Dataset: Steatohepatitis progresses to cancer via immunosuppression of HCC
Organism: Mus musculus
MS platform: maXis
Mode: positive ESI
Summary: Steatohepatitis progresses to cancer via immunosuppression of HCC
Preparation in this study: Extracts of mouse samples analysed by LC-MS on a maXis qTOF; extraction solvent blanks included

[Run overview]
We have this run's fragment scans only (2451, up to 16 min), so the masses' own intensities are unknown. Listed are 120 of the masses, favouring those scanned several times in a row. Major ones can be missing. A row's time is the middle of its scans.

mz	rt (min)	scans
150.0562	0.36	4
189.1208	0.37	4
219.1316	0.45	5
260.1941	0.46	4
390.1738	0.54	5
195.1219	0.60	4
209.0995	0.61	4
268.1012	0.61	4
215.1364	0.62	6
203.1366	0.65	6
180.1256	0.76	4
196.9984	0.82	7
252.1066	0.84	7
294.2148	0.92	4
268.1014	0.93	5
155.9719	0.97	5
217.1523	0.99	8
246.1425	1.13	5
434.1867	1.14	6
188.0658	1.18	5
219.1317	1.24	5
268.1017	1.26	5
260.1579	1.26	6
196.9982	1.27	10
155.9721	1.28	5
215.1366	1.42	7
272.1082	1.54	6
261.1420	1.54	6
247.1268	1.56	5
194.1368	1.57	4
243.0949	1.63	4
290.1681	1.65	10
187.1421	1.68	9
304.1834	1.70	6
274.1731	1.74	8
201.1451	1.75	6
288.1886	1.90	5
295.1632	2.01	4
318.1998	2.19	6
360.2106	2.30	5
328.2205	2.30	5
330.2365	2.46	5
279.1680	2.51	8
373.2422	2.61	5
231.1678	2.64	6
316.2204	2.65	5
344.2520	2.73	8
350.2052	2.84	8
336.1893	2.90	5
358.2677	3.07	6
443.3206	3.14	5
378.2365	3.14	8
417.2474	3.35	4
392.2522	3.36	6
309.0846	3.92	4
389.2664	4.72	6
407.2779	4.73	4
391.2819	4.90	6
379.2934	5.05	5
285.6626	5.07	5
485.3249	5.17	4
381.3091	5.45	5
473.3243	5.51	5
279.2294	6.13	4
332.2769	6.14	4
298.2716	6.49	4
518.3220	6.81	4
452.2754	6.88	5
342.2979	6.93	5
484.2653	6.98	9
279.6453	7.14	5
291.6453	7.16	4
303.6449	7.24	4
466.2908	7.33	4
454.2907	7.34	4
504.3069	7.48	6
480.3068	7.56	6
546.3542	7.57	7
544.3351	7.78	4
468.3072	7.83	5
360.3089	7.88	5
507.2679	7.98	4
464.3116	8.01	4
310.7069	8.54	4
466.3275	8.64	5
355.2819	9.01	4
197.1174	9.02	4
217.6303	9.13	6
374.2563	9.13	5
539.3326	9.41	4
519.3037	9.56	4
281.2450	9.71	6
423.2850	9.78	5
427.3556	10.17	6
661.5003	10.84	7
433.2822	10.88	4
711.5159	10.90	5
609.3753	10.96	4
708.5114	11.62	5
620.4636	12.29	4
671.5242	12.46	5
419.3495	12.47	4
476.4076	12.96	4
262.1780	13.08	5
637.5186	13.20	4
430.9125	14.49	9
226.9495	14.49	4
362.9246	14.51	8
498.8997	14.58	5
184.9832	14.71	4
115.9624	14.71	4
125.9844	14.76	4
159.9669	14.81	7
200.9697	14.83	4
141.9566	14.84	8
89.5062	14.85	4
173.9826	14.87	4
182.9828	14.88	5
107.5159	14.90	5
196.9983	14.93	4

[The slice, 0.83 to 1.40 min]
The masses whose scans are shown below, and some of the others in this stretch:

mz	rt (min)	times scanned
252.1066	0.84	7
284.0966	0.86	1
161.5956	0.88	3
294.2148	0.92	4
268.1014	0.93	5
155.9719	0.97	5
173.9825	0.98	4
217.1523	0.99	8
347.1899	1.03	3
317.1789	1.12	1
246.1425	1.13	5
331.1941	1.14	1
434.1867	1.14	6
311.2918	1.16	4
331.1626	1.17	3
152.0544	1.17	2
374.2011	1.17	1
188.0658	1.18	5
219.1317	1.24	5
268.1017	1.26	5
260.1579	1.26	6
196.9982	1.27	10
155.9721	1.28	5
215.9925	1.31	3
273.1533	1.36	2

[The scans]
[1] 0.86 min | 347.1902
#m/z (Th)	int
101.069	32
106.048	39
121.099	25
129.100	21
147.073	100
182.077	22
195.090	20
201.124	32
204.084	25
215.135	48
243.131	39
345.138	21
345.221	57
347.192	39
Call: Tentative composition C14H27N4O6+. A better scan would help confirm this.

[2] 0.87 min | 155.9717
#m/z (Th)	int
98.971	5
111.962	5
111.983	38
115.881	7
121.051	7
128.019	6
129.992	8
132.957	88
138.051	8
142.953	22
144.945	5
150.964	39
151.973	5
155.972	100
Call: Likely inorganic or metal-containing ion. (p = 0.80)

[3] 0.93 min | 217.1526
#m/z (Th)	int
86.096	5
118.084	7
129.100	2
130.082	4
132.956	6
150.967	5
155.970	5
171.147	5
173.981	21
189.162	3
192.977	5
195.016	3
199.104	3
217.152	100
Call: Losses from the precursor: CH2O2 to 171.147. By mass alone: 86.096 C5H12N+. Often a marker: 86.096 (leucine or isoleucine immonium); isomers are possible.

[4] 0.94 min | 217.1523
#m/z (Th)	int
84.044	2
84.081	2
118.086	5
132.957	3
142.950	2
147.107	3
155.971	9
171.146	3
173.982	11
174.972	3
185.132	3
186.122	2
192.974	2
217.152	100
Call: Tentative composition C10H21N2O3+. A better scan would help confirm this.

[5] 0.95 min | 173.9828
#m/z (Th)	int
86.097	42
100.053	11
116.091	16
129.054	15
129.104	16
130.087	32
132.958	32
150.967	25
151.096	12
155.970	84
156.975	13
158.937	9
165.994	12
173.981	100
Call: Unassigned.

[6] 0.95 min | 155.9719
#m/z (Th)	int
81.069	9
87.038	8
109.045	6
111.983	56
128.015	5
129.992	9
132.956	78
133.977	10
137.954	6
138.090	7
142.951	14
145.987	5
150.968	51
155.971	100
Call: Likely inorganic or metal-containing ion. (p = 0.80)

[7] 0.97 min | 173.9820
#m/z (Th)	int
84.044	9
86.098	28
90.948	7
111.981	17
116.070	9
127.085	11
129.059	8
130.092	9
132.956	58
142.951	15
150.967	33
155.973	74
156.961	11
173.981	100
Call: Losses from the precursor: H2O to 155.973.

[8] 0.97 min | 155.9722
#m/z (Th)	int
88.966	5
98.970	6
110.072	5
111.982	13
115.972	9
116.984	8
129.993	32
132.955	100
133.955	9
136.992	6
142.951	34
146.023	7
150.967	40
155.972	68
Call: Likely inorganic or metal-containing ion. (p = 0.80)

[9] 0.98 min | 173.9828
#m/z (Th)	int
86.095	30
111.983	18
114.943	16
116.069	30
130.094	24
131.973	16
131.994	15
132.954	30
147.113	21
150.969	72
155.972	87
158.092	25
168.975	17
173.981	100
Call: Losses from the precursor: H2O to 155.972, C2H2O to 131.973.

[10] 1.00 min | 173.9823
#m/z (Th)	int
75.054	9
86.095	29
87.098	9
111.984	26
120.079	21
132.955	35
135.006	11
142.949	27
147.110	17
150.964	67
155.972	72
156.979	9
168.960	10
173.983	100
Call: Losses from the precursor: H2O to 155.972.

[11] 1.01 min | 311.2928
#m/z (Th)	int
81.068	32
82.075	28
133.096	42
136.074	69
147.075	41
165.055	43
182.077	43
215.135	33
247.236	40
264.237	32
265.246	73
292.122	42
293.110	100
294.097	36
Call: Unassigned.

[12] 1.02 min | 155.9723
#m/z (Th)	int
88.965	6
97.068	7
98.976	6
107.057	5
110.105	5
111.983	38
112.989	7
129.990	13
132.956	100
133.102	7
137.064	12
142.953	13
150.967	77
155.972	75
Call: Likely inorganic or metal-containing ion. (p = 0.80)

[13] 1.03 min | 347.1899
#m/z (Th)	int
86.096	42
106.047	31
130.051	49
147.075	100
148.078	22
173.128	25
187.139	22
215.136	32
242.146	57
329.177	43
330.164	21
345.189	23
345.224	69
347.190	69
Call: Tentative composition C14H27N4O6+. A better scan would help confirm this.

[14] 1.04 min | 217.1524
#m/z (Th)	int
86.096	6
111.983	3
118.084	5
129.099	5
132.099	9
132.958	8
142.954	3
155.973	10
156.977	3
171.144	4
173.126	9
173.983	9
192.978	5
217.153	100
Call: Ion formula C10H21N2O3+; adduct and structure open. A better scan would help confirm this.

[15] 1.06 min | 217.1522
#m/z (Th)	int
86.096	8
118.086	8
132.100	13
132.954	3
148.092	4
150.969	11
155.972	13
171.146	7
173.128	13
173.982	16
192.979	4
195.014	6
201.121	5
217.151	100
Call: Losses from the precursor: CH2O2 to 171.146.

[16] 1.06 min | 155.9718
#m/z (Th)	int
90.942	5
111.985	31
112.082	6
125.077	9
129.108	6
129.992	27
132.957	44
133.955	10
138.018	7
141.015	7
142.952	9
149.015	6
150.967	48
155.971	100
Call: Likely inorganic or metal-containing ion. (p = 0.80)

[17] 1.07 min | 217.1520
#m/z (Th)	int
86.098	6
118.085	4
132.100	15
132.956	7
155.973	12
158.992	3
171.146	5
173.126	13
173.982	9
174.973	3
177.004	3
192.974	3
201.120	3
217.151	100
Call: Losses from the precursor: CH2O2 to 171.146. By mass alone: 118.085 C5H12NO2+.

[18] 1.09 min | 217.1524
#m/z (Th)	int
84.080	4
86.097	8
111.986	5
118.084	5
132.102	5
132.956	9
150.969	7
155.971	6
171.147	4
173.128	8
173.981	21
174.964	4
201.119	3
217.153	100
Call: Tentative composition C10H21N2O3+. A better scan would help confirm this.

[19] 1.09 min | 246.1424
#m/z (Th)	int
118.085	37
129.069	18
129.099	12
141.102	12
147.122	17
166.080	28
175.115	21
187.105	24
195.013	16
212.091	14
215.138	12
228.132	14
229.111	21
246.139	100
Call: Losses from the precursor: H2O to 228.132. By mass alone: 118.085 C5H12NO2+.

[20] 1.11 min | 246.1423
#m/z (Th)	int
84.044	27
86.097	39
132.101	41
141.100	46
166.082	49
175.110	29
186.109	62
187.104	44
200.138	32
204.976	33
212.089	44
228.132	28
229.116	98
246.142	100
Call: [M+H]+ of C10H19N3O4; a weak lead is Asparaginyl-Isoleucine, CCC(C)C(NC(=O)C(N)CC(N)=O)C(=O)O or something close to it. A better scan would help confirm this. (p = 0.65).
Fragment ions: 84.044: C4H6NO+; 86.097: C5H12N+; 132.101: C6H14NO2+; 141.100: C7H13N2O+; 166.082: C4H12N3O4+ loss of C6H8; 200.138: C9H18N3O2+ loss of CH2O2; 228.132: C10H18N3O3+ loss of H2O; 229.116: C10H17N2O4+ loss of NH3; 246.142: C10H20N3O4+ precursor

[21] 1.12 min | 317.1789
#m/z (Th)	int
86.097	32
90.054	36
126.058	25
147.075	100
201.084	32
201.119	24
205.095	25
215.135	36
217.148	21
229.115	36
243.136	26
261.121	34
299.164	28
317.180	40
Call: Tentative composition C13H25N4O5+. A better scan would help confirm this.

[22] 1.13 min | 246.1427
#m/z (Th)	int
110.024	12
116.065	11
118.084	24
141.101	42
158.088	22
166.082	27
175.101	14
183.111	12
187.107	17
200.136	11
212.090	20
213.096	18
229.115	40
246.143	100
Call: Tentative composition C10H20N3O4+. A better scan would help confirm this.

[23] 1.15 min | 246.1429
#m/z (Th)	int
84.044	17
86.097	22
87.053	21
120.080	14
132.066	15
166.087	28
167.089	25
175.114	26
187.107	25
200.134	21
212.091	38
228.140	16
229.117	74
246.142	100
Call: Losses from the precursor: NH3 to 229.117. Ranked ion formulas (unconfirmed): C10H20N3O4+ 0.68. Top candidate: [M+H]+ of C10H19N3O4. If C10H20N3O4+: assigned ions: 229.117 C10H17N2O4+, 187.107 C8H15N2O3+, 166.087 C9H12NO2+, 132.066 C5H10NO3+, 120.080 C8H10N+, 86.097 C5H12N+, 84.044 C4H6NO+. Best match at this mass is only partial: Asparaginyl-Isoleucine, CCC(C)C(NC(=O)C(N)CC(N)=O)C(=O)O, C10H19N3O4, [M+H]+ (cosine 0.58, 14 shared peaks).

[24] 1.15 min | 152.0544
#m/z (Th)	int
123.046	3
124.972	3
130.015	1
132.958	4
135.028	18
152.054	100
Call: Tentative composition C4H10NO5+. (p = 0.72).
Fragment ions: 135.028: C4H7O5+ loss of NH3; 152.054: C4H10NO5+ precursor

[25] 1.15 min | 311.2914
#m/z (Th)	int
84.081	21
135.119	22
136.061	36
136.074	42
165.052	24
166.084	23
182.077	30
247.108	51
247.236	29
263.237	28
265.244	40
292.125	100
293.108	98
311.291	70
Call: By mass alone: 84.081 C5H10N+. Often a marker: 84.081 (lysine or pipecolate immonium); isomers are possible.

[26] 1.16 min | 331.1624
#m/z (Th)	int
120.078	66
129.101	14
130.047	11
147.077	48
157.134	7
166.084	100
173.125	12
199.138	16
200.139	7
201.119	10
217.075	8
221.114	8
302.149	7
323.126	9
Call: Tentative composition C18H23N2O4+. A better scan would help confirm this. (p = 0.84).
Fragment ions: 129.101: C6H13N2O+; 147.077: C5H11N2O3+; 157.134: C8H17N2O+; 166.084: C9H12NO2+; 217.075: C15H9N2+

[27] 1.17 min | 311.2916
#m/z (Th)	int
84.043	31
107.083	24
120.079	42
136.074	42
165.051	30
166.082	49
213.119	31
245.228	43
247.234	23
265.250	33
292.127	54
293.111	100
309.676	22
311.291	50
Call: Losses from the precursor: C2H6O to 265.250.

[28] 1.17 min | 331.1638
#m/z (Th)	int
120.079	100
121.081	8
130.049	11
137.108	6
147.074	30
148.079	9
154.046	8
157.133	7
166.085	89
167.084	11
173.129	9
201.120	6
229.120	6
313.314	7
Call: Tentative composition C18H23N2O4+. (p = 0.83).
Fragment ions: 120.079: C8H10N+; 130.049: C5H8NO3+; 137.108: C8H13N2+; 157.133: C8H17N2O+; 166.085: C9H12NO2+; 167.084: C13H11+; 173.129: C8H17N2O2+

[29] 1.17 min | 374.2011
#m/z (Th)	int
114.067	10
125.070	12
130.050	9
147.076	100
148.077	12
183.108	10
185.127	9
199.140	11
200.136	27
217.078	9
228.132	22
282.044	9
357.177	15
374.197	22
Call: Losses from the precursor: NH3 to 357.177.

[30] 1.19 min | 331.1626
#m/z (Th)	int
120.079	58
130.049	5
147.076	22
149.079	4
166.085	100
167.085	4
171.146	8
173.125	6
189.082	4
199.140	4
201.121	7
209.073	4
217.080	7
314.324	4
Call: Ion formula C18H23N2O4+; adduct and structure open. A better scan would help confirm this. (p = 0.97).
Fragment ions: 120.079: C8H10N+; 130.049: C5H8NO3+; 147.076: C5H11N2O3+; 166.085: C9H12NO2+; 167.085: C13H11+

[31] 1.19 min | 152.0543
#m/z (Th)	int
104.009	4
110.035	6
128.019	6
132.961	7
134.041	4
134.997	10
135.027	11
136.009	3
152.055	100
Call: Tentative composition C4H10NO5+. A better scan would help confirm this.

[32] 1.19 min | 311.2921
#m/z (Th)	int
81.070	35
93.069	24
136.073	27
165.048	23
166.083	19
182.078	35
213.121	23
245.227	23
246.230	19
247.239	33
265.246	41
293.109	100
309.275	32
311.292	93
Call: Ion formula C20H39O2+; adduct and structure open. A better scan would help confirm this. Much of the strong signal is not assigned to this ion.

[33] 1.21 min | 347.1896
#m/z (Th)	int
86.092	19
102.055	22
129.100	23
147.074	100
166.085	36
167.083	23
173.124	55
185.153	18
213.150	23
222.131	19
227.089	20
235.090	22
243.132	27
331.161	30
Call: Tentative composition C14H27N4O6+. A better scan would help confirm this.

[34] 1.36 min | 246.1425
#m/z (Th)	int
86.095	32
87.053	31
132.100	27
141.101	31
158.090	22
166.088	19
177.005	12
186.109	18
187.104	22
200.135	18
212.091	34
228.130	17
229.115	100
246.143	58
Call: Tentative composition C10H20N3O4+.

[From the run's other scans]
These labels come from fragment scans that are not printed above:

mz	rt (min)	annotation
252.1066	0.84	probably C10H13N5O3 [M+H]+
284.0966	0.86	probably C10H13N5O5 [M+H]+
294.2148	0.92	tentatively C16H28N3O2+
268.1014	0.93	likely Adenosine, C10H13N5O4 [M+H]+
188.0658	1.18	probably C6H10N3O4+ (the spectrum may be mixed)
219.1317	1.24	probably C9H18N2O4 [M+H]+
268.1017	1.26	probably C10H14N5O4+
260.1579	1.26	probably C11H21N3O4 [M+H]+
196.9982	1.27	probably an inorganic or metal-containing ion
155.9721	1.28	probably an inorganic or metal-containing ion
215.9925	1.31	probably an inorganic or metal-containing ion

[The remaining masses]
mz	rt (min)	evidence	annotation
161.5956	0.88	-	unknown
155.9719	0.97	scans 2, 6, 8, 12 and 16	probably an inorganic or metal-containing ion
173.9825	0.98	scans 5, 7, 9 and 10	unknown
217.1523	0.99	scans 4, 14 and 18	tentatively C10H21N2O3+
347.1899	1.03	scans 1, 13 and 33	tentatively C14H27N4O6+
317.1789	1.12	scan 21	tentatively C13H25N4O5+
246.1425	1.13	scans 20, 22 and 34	tentatively Asparaginyl-Isoleucine or an isomer, C10H19N3O4 [M+H]+
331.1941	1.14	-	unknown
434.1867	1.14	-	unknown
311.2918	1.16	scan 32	probably C20H39O2+ (the spectrum may be mixed)
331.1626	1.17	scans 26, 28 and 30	tentatively C18H23N2O4+
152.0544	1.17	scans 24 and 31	tentatively C4H10NO5+
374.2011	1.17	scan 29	unknown
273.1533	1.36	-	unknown